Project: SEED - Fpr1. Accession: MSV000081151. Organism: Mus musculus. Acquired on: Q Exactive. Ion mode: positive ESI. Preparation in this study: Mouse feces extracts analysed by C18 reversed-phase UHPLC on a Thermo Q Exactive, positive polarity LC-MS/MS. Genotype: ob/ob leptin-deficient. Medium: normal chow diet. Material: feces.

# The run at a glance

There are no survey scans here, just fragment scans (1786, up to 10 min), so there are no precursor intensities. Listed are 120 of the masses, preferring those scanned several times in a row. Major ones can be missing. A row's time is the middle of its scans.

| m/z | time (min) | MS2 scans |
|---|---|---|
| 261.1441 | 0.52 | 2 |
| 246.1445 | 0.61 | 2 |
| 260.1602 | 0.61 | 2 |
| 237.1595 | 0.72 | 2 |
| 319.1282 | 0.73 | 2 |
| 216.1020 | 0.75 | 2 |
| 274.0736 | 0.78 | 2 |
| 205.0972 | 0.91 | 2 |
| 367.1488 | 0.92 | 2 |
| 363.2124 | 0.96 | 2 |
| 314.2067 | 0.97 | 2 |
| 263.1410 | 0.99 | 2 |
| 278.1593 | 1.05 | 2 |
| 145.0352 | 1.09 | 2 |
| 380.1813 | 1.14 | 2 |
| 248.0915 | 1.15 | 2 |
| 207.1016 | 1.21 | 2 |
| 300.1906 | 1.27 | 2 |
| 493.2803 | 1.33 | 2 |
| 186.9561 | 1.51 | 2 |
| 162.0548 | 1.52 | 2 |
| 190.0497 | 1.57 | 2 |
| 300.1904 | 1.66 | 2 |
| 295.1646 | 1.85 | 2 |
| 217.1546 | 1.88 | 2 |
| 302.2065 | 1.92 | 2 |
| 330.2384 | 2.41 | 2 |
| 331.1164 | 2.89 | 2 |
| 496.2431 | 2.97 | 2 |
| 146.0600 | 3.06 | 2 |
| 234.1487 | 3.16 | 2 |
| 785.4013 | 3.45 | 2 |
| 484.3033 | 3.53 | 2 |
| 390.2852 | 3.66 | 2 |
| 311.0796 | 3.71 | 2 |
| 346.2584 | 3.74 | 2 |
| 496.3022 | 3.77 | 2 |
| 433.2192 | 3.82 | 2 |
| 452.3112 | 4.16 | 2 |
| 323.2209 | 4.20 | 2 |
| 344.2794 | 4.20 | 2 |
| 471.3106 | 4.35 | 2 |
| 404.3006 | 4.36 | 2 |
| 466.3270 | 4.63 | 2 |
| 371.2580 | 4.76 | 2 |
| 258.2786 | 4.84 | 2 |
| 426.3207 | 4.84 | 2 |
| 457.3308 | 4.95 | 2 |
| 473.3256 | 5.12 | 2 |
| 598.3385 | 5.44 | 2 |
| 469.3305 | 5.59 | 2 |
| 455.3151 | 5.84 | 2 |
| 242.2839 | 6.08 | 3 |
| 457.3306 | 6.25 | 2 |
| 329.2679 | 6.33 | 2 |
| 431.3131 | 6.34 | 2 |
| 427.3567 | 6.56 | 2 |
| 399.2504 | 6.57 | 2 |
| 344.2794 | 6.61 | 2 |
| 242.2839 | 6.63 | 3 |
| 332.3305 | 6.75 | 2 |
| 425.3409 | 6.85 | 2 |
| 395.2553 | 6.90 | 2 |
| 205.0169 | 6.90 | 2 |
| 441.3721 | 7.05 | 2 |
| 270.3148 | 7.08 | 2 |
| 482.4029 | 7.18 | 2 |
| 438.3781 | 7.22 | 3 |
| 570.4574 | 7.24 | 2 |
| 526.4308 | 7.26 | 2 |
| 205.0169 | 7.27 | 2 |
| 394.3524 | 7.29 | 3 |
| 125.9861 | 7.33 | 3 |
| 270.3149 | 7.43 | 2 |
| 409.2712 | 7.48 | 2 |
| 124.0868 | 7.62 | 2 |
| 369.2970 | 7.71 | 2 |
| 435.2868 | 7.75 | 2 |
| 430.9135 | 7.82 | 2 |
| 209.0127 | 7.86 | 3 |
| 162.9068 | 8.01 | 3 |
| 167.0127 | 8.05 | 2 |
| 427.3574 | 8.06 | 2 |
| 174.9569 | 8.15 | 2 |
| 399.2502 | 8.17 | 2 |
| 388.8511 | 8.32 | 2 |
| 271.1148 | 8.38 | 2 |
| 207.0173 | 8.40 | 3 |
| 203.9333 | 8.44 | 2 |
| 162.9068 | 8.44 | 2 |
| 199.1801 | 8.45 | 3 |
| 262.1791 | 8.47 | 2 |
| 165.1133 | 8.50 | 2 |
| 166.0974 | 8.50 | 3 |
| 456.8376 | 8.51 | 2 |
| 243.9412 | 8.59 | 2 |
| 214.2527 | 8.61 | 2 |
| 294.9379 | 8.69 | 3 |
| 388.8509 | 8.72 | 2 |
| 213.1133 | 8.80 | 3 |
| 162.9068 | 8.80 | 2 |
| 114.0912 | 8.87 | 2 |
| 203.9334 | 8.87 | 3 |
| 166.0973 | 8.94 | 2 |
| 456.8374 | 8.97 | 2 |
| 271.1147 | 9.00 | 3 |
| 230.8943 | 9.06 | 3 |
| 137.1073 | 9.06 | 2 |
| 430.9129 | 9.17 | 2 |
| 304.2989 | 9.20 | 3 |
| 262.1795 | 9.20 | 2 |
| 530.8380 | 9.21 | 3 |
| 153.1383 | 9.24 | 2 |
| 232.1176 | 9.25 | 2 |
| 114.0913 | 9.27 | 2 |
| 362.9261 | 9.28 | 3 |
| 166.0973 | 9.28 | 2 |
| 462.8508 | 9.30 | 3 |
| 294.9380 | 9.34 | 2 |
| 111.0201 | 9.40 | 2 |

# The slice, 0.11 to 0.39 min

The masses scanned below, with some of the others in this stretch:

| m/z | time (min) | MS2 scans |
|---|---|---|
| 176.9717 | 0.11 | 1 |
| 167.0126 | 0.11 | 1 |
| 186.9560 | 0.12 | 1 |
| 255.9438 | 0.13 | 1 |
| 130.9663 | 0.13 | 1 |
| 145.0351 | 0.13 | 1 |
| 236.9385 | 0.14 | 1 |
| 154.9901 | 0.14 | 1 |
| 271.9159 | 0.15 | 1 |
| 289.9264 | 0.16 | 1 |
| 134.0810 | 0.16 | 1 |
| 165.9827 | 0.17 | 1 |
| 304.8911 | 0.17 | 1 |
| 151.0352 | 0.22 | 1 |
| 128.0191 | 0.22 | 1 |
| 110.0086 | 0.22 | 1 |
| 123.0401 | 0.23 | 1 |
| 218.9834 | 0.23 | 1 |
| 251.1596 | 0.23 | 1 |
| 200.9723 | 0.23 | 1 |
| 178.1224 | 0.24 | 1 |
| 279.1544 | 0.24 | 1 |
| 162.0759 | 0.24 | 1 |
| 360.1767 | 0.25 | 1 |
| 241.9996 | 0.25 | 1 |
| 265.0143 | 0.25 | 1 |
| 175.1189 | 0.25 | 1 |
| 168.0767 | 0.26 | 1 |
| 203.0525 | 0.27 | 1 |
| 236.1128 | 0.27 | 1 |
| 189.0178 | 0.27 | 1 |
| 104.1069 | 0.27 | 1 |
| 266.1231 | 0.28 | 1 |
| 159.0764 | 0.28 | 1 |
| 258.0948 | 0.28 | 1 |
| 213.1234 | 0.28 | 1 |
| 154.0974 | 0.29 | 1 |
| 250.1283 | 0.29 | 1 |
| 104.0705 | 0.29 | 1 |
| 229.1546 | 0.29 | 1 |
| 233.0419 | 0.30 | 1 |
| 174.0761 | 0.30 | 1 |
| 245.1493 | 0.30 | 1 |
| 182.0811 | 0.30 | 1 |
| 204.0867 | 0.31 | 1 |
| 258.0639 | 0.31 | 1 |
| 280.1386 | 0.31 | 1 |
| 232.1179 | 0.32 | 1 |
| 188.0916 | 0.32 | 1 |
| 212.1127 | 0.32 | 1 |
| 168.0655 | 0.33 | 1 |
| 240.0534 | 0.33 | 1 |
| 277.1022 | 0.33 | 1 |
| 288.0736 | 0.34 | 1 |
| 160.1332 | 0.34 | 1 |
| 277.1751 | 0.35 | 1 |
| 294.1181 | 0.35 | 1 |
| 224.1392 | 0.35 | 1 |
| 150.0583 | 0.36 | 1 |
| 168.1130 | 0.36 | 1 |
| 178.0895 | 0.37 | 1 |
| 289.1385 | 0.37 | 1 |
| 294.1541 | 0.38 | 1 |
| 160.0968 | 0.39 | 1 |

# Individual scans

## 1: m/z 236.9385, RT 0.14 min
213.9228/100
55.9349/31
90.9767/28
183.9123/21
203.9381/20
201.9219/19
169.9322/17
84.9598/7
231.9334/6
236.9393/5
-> Reads as inorganic or metal-containing ion.

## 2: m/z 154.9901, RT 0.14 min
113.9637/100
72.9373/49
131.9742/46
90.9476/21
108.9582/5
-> Reads as inorganic or metal-containing ion.

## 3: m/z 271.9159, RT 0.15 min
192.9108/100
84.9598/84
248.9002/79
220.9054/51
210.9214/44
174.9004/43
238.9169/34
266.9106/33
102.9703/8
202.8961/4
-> Reads as inorganic or metal-containing ion.

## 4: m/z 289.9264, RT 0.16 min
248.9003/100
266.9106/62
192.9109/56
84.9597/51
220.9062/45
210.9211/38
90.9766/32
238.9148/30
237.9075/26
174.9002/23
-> Reads as inorganic or metal-containing ion.

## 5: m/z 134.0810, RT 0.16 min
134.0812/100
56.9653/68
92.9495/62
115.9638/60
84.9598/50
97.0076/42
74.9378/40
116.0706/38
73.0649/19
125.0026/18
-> Precursor loses H2O to 116.0706. Low-mass fragments fit 116.0706 C5H10NO2+, 73.0649 C4H9O+.

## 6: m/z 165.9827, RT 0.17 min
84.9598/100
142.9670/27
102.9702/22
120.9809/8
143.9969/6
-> Reads as inorganic or metal-containing ion.

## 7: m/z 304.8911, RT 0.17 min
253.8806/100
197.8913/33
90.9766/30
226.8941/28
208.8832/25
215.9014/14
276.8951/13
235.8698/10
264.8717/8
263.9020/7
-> Reads as inorganic or metal-containing ion.

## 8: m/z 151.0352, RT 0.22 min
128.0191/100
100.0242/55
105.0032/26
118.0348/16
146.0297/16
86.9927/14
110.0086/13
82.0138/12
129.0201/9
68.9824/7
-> Reads as magnesium adduct ion (MgC5H7N2O2+).

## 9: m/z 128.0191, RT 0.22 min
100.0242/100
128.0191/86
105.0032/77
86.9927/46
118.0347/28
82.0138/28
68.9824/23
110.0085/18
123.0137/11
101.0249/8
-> Reads as magnesium adduct ion (MgC3H6NO3+).

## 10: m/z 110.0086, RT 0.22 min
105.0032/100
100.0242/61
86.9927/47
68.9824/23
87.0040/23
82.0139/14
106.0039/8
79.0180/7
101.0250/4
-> Reads as magnesium adduct ion (MgC3H4NO2+).

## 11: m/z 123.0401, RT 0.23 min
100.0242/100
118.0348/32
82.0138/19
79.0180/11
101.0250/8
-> Reads as magnesium adduct ion (MgC4H7N2O+).

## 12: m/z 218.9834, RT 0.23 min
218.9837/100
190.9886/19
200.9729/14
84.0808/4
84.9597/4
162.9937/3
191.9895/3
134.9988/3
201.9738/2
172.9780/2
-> Ion formula probably C7H4N2NaO3S+. This spectrum alone may not be enough to confirm it.
Fragment ions: 218.9837 precursor; 190.9886 C6H4N2NaO2S+ loss of CO; 162.9937 C5H4N2NaOS+ loss of C2O2; 134.9988 C4H4N2NaS+ loss of C3O3

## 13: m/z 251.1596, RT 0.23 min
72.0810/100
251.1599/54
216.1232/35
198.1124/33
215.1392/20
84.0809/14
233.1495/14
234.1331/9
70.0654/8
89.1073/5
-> Likely formula C10H22N2O5 ([M+H]+, ion C10H23N2O5+). Class: Organooxygen compounds.
Fragment ions: 251.1599 precursor; 234.1331 C10H20NO5+ loss of NH3; 233.1495 C10H21N2O4+ loss of H2O; 216.1232 C10H18NO4+ loss of H2O + NH3; 215.1392 C10H19N2O3+ loss of 2 H2O; 198.1124 C10H16NO3+ loss of 2 H2O + NH3; 89.1073 C4H13N2+ loss of C6H10O5; 84.0809 C5H10N+ loss of C5H13NO5; 72.0810 C4H10N+ loss of C6H13NO5; 70.0654 C4H8N+ loss of C6H15NO5
Possible structures for C10H22N2O5 [M+H]+ (probability): 5% NCCCCNCC(=O)C(O)C(O)C(O)CO (in silico); 4% NCCCCNC1C(O)OC(CO)C(O)C1O (in silico); 4% NCCCCNCC1(O)OC(CO)C(O)C1O (in silico); 3% NCCCCNC(C=O)C(O)C(O)C(O)CO (in silico); 84% other

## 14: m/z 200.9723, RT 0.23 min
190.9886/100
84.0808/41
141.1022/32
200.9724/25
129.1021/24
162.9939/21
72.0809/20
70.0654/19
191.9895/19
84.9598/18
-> Reads as iron adduct ion (FeC5H7NO4+). A better scan would help confirm this.

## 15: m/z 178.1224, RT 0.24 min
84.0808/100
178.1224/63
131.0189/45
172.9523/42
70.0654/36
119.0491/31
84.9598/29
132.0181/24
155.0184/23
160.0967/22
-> The ion is C11H16NO+. Much of the strong signal is not assigned to this ion.

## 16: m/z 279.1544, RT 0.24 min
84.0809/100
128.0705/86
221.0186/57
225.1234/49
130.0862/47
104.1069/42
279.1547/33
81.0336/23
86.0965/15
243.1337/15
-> Likely formula C11H22N2O6 ([M+H]+, ion C11H23N2O6+). Class: Carboxylic acids and derivatives.
Fragment ions: 279.1547 precursor; 243.1337 C11H19N2O4+ loss of 2 H2O; 225.1234 C11H17N2O3+ loss of 3 H2O; 130.0862 C6H12NO2+ loss of C5H11NO4; 128.0705 C6H10NO2+ loss of C5H13NO4; 104.1069 C5H14NO+ loss of C6H9NO5; 86.0965 C5H12N+ loss of C6H11NO6; 84.0809 C5H10N+ loss of C6H13NO6; 81.0336 C5H5O+
Possible structures for C11H22N2O6 [M+H]+ (probability): 40% NC(CCCCNCC(=O)C(O)C(O)CO)C(=O)O; 23% NC(CCCCNCC1(O)OCC(O)C1O)C(=O)O; 37% other

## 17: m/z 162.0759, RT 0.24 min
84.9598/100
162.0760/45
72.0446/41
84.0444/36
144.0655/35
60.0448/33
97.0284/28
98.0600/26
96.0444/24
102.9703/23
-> The ion is C6H12NO4+.
Fragment ions: 162.0760 precursor; 144.0655 C6H10NO3+ loss of H2O; 98.0600 C5H8NO+ loss of CH2O2 + H2O; 97.0284 C5H5O2+; 96.0444 C5H6NO+; 84.0444 C4H6NO+ loss of C2H6O3; 72.0446 C3H6NO+ loss of C3H6O3; 60.0448 C2H6NO+ loss of C4H6O3

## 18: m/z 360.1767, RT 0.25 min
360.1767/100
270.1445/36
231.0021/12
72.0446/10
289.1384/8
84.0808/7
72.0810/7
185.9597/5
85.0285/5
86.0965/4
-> Ion formula probably C15H26N3O7+. This spectrum alone may not be enough to confirm it.
Fragment ions: 360.1767 precursor; 289.1384 C12H21N2O6+ loss of C3H5NO; 270.1445 C12H20N3O4+ loss of C3H6O3; 86.0965 C5H12N+; 85.0285 C4H5O2+; 84.0808 C5H10N+; 72.0810 C4H10N+; 72.0446 C3H6NO+

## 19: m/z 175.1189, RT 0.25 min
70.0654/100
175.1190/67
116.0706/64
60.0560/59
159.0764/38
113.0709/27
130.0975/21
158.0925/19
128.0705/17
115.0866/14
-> Level 3: C6H14N4O2 | [M+H]+ | Arginine or isomer | N=C(N)NCCCC(N)C(=O)O. Compound class: Organic acids and derivatives / Carboxylic acids and derivatives.
Fragment ions: 175.1190 precursor; 158.0925 C6H12N3O2+ loss of NH3; 130.0975 C5H12N3O+ loss of CH3NO; 116.0706 C5H10NO2+ loss of CH5N3; 115.0866 C5H11N2O+ loss of CH4N2O; 113.0709 C5H9N2O+ loss of CH6N2O; 70.0654 C4H8N+ loss of C2H7N3O2

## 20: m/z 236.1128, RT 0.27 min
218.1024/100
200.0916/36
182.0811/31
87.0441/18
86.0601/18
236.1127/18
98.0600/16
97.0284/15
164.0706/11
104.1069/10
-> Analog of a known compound (CC(CO)NC(C=O)C(O)C(O)C(O)CO); mass difference -2.0157, -H2. 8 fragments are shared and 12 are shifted. Likely C9H17NO6, observed as [M+H]+. Treat the relationship as a lead only.
Fragment ions: 236.1127 precursor; 218.1024 C9H16NO5+ loss of H2O; 200.0916 C9H14NO4+ loss of 2 H2O; 182.0811 C9H12NO3+ loss of 3 H2O; 164.0706 C9H10NO2+; 98.0600 C5H8NO+ loss of C4H10O5; 97.0284 C5H5O2+; 86.0601 C4H8NO+ loss of C5H10O5

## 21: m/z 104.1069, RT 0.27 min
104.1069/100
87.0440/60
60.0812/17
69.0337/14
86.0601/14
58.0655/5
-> The ion is C5H14NO+.

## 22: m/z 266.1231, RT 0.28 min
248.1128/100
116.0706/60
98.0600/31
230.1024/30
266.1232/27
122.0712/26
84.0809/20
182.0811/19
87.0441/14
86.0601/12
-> [M+H]+ of C10H19NO7; a weak lead is 1-[(3-carboxypropyl)amino]-1-deoxy-fructofuranose, O=C(O)CCCNCC1(O)OC(CO)C(O)C1O or something close to it. Class: Carboxylic acids and derivatives.
Fragment ions: 266.1232 precursor; 248.1128 C10H18NO6+ loss of H2O; 230.1024 C10H16NO5+ loss of 2 H2O; 182.0811 C9H12NO3+; 116.0706 C5H10NO2+ loss of C5H10O5; 98.0600 C5H8NO+ loss of C5H12O6; 87.0441 C4H7O2+ loss of C6H13NO5; 86.0601 C4H8NO+ loss of C6H12O6; 84.0809 C5H10N+ loss of C5H10O7
Possible structures for C10H19NO7 [M+H]+ (probability): 37% 1-[(3-carboxypropyl)amino]-1-deoxy-fructofuranose, O=C(O)CCCNCC1(O)OC(CO)C(O)C1O; 3% O=C(O)CCCNCC1(O)OCC(O)C(O)C1O; 60% other

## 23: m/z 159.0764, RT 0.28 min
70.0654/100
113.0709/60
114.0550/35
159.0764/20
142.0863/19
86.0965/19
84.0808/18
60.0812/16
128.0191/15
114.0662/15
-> Likely formula C6H10N2O3 ([M+H]+, ion C6H11N2O3+). Class: Carboxylic acids and derivatives.
Fragment ions: 159.0764 precursor; 114.0550 C5H8NO2+ loss of CH3NO; 113.0709 C5H9N2O+ loss of CH2O2; 84.0808 C5H10N+ loss of CHNO3; 70.0654 C4H8N+ loss of C2H3NO3; 60.0812 C3H10N+ loss of C3HNO3

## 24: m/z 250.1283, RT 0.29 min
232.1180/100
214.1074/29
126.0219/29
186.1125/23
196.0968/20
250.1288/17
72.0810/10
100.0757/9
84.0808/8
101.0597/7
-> Likely formula C10H19NO6 ([M+H]+, ion C10H20NO6+).
Fragment ions: 250.1288 precursor; 232.1180 C10H18NO5+ loss of H2O; 214.1074 C10H16NO4+ loss of 2 H2O; 196.0968 C10H14NO3+ loss of 3 H2O; 186.1125 C9H16NO3+ loss of CH2O2 + H2O; 101.0597 C5H9O2+ loss of C5H11NO4; 100.0757 C5H10NO+ loss of C5H10O5; 84.0808 C5H10N+ loss of C5H10O6; 72.0810 C4H10N+ loss of C6H10O6
Possible structures for C10H19NO6 [M+H]+ (probability): 12% CC(C)C(NCC1(O)OCC(O)C1O)C(=O)O (in silico); 8% CC(C)C(NCC(=O)C(O)C(O)CO)C(=O)O; 80% other

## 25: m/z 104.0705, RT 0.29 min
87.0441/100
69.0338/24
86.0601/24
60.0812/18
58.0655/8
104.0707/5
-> Level 2: gamma-Aminobutyric acid | C4H9NO2 | [M+H]+ | NCCCC(=O)O Could also be 3-aminoisobutanoic acid (CC(CN)C(=O)O). (Organic acids and derivatives > Carboxylic acids and derivatives).
Fragment ions: 104.0707 precursor; 87.0441 C4H7O2+ loss of NH3; 86.0601 C4H8NO+ loss of H2O; 69.0338 C4H5O+ loss of H2O + NH3; 60.0812 C3H10N+ loss of CO2

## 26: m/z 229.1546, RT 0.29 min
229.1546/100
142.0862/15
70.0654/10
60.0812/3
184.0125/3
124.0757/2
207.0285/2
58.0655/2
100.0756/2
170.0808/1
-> [M]+ of C11H21N2O3; best candidate, uncertain: Tmap, CC(C(=O)N1CCCC1C(=O)[O-])[N+](C)(C)C. Class: Carboxylic acids and derivatives.
Fragment ions: 229.1546 precursor; 170.0808 C8H12NO3+ loss of C3H9N; 142.0862 C7H12NO2+ loss of C4H9NO; 124.0757 C7H10NO+ loss of C4H11NO2; 100.0756 C5H10NO+ loss of C6H11NO2; 70.0654 C4H8N+ loss of C7H13NO3; 60.0812 C3H10N+ loss of C8H11NO3; 58.0655 C3H8N+ loss of C8H13NO3
Possible structures for C11H20N2O3 [M]+ (probability): 68% Tmap, CC(C(=O)N1CCCC1C(=O)[O-])[N+](C)(C)C; 32% other

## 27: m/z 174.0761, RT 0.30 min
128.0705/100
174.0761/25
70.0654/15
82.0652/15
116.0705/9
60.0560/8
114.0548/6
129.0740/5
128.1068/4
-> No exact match. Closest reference: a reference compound, CCC(NC(C)C(=O)O)C(=O)O ([M+H]+ 176.0917), shifted by -2.0157 (-H2). (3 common, 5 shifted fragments) Ion C7H12NO4+, neutral C7H11NO4. Most simply two fewer hydrogens (one more ring or double bond), position undetermined. The formula is firmer than the structure.
Fragment ions: 174.0761 precursor; 128.0705 C6H10NO2+ loss of CH2O2; 116.0705 C5H10NO2+ loss of C2H2O2; 114.0548 C5H8NO2+ loss of C2H4O2; 82.0652 C5H8N+ loss of C2H4O4; 70.0654 C4H8N+ loss of C3H4O4

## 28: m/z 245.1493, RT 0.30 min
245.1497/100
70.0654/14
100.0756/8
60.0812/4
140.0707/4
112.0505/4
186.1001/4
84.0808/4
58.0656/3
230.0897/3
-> The ion is C11H21N2O4+.
Fragment ions: 245.1497 precursor; 140.0707 C7H10NO2+ loss of C4H11NO2; 100.0756 C5H10NO+ loss of C6H11NO3; 84.0808 C5H10N+ loss of C6H11NO4; 70.0654 C4H8N+ loss of C7H13NO4; 60.0812 C3H10N+ loss of C8H11NO4; 58.0656 C3H8N+ loss of C8H13NO4

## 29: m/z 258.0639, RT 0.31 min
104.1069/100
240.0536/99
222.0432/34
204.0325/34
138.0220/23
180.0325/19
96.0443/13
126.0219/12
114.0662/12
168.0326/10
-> Likely formula C7H15NO7S ([M+H]+, ion C7H16NO7S+).
Fragment ions: 240.0536 C7H14NO6S+ loss of H2O; 222.0432 C7H12NO5S+ loss of 2 H2O; 204.0325 C7H10NO4S+ loss of 3 H2O; 180.0325 C5H10NO4S+ loss of C2H6O3; 168.0326 C4H10NO4S+ loss of C3H6O3; 138.0220 C3H8NO3S+ loss of C4H8O4; 126.0219 C2H8NO3S+ loss of C5H8O4; 104.1069 C5H14NO+ loss of C2H2O6S; 96.0443 C5H6NO+
Possible structures for C7H15NO7S [M+H]+ (probability): 20% O=CC(O)C(O)C(O)CNCCS(=O)(=O)O (in silico); 80% other

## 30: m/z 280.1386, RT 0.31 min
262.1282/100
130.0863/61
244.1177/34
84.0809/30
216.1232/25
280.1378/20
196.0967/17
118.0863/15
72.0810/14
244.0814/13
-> Likely formula C11H21NO7 ([M+H]+, ion C11H22NO7+). Class: Carboxylic acids and derivatives.
Fragment ions: 280.1378 precursor; 262.1282 C11H20NO6+ loss of H2O; 244.1177 C11H18NO5+ loss of 2 H2O; 216.1232 C10H18NO4+ loss of CH2O2 + H2O; 196.0967 C10H14NO3+; 130.0863 C6H12NO2+ loss of C5H10O5; 118.0863 C5H12NO2+ loss of C6H10O5; 84.0809 C5H10N+ loss of C6H12O7; 72.0810 C4H10N+
Possible structures for C11H21NO7 [M+H]+ (probability): 14% CC(C)C(NCC(=O)C(O)C(O)C(O)CO)C(=O)O; 11% N-(1-Deoxy-1-fructosyl)valine, CC(C)C(NCC1(O)OC(CO)C(O)C1O)C(=O)O; 9% N-(1-deoxy-fructopyranos-1-yl)-valine betaine, CC(C)C(NCC1(O)OCC(O)C(O)C1O)C(=O)O; 66% other

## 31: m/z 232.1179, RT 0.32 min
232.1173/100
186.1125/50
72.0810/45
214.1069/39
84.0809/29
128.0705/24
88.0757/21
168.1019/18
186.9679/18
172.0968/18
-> Comes out with scan 24, and together they fit one molecule, C10H19NO6, as [M+H]+ there and [M+H-H2O]+ here. So this ion is probably C10H18NO5+.
Fragment ions: 232.1173 precursor; 214.1069 C10H16NO4+ loss of H2O; 186.1125 C9H16NO3+ loss of CH2O2; 172.0968 C8H14NO3+ loss of C2H4O2; 168.1019 C9H14NO2+ loss of CH2O2 + H2O; 128.0705 C6H10NO2+ loss of C4H8O3; 88.0757 C4H10NO+ loss of C6H8O4; 84.0809 C5H10N+ loss of C5H8O5; 72.0810 C4H10N+ loss of C6H8O5

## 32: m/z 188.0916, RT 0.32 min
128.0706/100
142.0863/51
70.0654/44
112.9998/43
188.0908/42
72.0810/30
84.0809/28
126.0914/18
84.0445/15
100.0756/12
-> Likely formula C8H13NO4 ([M+H]+, ion C8H14NO4+).
Fragment ions: 188.0908 precursor; 142.0863 C7H12NO2+ loss of CH2O2; 128.0706 C6H10NO2+ loss of C2H4O2; 126.0914 C7H12NO+ loss of CH2O3; 100.0756 C5H10NO+ loss of C3H4O3; 84.0809 C5H10N+ loss of C3H4O4; 84.0445 C4H6NO+ loss of C4H8O3; 72.0810 C4H10N+ loss of C4H4O4; 70.0654 C4H8N+ loss of C4H6O4

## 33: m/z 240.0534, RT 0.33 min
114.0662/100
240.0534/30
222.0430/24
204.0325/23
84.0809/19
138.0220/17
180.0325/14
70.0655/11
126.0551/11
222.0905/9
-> Comes out with scan 29, and together they fit one molecule, C7H15NO7S, as [M+H]+ there and [M+H-H2O]+ here. The ion is then C7H14NO6S+.
Fragment ions: 240.0534 precursor; 222.0430 C7H12NO5S+ loss of H2O; 204.0325 C7H10NO4S+ loss of 2 H2O; 180.0325 C5H10NO4S+ loss of C2H4O2; 138.0220 C3H8NO3S+ loss of C4H6O3; 126.0551 C6H8NO2+; 84.0809 C5H10N+ loss of C2H4O6S; 70.0655 C4H8N+ loss of C3H6O6S

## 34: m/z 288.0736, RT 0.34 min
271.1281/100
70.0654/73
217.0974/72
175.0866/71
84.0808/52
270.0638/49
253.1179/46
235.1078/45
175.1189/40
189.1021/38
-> Precursor loses H2O to 270.0638. Low-mass fragments fit 84.0808 C5H10N+, 70.0654 C4H8N+.

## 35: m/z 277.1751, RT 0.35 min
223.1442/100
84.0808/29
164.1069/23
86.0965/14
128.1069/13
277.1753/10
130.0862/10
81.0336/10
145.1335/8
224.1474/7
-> Likely formula C12H24N2O5 ([M+H]+, ion C12H25N2O5+). Class: Organooxygen compounds.
Fragment ions: 277.1753 precursor; 223.1442 C12H19N2O2+ loss of 3 H2O; 164.1069 C10H14NO+; 145.1335 C7H17N2O+ loss of C5H8O4; 130.0862 C6H12NO2+ loss of C6H13NO3; 128.1069 C7H14NO+ loss of C5H11NO4; 86.0965 C5H12N+ loss of C7H13NO5; 84.0808 C5H10N+ loss of C7H15NO5; 81.0336 C5H5O+
Possible structures for C12H24N2O5 [M+H]+ (probability): 15% CC(=O)NCCCCCNCC(=O)C(O)C(O)CO (in silico); 5% CC(=O)NCCCCCNCC1(O)OCC(O)C1O (in silico); 80% other

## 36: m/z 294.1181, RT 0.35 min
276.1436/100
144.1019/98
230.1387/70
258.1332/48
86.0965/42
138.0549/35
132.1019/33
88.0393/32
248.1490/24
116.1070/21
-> The ion is C11H20NO8+. Class: Organooxygen compounds. A better scan would help confirm this.
Fragment ions: 144.1019 C7H14NO2+ loss of C4H6O6; 138.0549 C7H8NO2+; 132.1019 C6H14NO2+ loss of C5H6O6; 116.1070 C6H14NO+ loss of C5H6O7; 88.0393 C3H6NO2+; 86.0965 C5H12N+

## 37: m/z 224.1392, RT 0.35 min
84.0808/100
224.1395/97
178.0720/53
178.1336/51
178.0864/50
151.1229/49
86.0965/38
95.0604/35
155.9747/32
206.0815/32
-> Likely formula C11H17N3O2 ([M+H]+, ion C11H18N3O2+).
Fragment ions: 224.1395 precursor; 178.1336 C10H16N3+ loss of CH2O2; 178.0864 C10H12NO2+ loss of CH6N2; 151.1229 C9H15N2+ loss of C2H3NO2; 95.0604 C5H7N2+ loss of C6H11NO2; 86.0965 C5H12N+ loss of C6H6N2O2; 84.0808 C5H10N+ loss of C6H8N2O2
Possible structures for C11H17N3O2 [M+H]+ (probability): 35% CC(C)CC1NC(C(=O)O)Cc2[nH]cnc21; 3% 2-(cyclopentylamino)-3-(1H-imidazol-5-yl)propanoic acid, O=C(O)C(Cc1cnc[nH]1)NC1CCCC1; 3% CCCCC1NC(C(=O)O)Cc2[nH]cnc21 (in silico); 59% other

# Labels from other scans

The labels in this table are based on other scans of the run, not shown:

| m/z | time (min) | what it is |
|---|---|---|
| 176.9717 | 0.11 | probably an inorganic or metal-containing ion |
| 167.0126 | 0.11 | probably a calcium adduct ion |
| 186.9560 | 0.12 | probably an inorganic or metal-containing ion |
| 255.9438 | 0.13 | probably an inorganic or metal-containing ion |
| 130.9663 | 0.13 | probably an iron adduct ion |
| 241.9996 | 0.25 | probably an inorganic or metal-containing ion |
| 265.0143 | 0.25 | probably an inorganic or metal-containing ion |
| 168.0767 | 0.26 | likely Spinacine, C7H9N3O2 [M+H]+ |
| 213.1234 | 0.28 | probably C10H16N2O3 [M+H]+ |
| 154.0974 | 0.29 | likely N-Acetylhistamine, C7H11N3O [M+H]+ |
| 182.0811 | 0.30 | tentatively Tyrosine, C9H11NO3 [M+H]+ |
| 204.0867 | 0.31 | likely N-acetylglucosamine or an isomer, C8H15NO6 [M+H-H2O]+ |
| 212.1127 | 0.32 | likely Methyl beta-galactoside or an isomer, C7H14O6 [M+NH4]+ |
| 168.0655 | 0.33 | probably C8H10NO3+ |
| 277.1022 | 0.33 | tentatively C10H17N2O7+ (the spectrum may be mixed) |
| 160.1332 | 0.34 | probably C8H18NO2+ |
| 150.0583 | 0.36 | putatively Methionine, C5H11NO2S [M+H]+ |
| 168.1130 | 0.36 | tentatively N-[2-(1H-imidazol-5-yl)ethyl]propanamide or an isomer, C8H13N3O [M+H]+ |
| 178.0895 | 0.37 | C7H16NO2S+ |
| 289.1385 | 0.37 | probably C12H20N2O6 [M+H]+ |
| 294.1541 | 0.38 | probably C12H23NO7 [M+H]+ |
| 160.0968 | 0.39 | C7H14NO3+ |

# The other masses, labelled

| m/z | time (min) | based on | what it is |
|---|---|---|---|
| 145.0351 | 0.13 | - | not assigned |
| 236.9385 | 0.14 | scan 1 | probably an inorganic or metal-containing ion |
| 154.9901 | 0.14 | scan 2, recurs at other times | probably an inorganic or metal-containing ion (perhaps background, or a peak's tail) |
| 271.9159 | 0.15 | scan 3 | probably an inorganic or metal-containing ion |
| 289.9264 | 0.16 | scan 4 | probably an inorganic or metal-containing ion |
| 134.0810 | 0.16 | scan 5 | not assigned |
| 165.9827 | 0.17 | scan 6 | probably an inorganic or metal-containing ion |
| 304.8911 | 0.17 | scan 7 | probably an inorganic or metal-containing ion |
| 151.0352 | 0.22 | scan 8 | probably a magnesium adduct ion |
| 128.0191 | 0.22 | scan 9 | probably a magnesium adduct ion |
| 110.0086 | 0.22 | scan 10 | probably a magnesium adduct ion |
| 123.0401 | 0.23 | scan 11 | probably a magnesium adduct ion |
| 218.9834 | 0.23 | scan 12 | tentatively C7H4N2NaO3S+ |
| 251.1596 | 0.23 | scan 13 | probably C10H22N2O5 [M+H]+ |
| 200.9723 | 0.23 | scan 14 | probably an iron adduct ion |
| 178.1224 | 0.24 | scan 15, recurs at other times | probably C11H16NO+ (the spectrum may be mixed) (perhaps background, or a peak's tail) |
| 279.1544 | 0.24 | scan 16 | probably C11H22N2O6 [M+H]+ |
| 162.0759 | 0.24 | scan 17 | C6H12NO4+ |
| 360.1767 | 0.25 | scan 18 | tentatively C15H26N3O7+ |
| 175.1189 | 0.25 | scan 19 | tentatively Arginine or an isomer, C6H14N4O2 [M+H]+ |
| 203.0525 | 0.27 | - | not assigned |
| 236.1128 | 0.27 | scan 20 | probably C9H17NO6 [M+H]+ |
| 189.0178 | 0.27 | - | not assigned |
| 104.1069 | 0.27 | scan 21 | probably C5H14NO+ |
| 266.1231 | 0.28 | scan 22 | tentatively 1-[(3-carboxypropyl)amino]-1-deoxy-fructofuranose or an isomer, C10H19NO7 [M+H]+ |
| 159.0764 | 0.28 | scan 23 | probably C6H10N2O3 [M+H]+ |
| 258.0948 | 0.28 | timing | probably [M+Na]+ of the molecule that gives 236.1128 (C9H17NO6) |
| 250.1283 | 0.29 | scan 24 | probably C10H19NO6 [M+H]+ |
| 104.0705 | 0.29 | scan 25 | putatively gamma-Aminobutyric acid or an isomer, C4H9NO2 [M+H]+ |
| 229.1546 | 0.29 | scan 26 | tentatively Tmap, C11H21N2O3 [M]+ |
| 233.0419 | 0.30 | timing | probably [M+K]+ of the molecule that gives 212.1127 (likely Methyl beta-galactoside or an isomer) |
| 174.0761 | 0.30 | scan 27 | probably C7H11NO4 [M+H]+ |
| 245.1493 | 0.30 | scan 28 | C11H21N2O4+ |
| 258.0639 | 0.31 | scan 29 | probably C7H15NO7S [M+H]+ |
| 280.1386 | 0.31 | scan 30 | probably C11H21NO7 [M+H]+ |
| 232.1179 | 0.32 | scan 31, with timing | probably [M+H-H2O]+ of the molecule that gives 250.1283 (C10H19NO6) |
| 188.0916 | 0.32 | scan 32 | probably C8H13NO4 [M+H]+ |
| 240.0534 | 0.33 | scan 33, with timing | probably [M+H-H2O]+ of the molecule that gives 258.0639 (C7H15NO7S) |
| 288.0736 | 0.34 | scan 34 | not assigned |
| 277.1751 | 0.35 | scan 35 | probably C12H24N2O5 [M+H]+ |
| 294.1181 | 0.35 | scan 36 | probably C11H20NO8+ |
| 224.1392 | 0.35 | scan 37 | probably C11H17N3O2 [M+H]+ |

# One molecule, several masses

- At 0.27 min, 2 masses probably come from one molecule, C9H17NO6: 236.1128 [M+H]+ and 258.0948 [M+Na]+.
- At 0.29 min, 2 masses probably come from one molecule, C10H19NO6: 250.1283 [M+H]+ and 232.1179 [M+H-H2O]+.
- At 0.31 min, 2 masses probably come from one molecule, C7H15NO7S: 258.0639 [M+H]+ and 240.0534 [M+H-H2O]+.
- At 0.32 min, 2 masses probably come from one molecule, likely Methyl beta-galactoside or an isomer (C7H14O6): 212.1127 [M+NH4]+ and 233.0419 [M+K]+.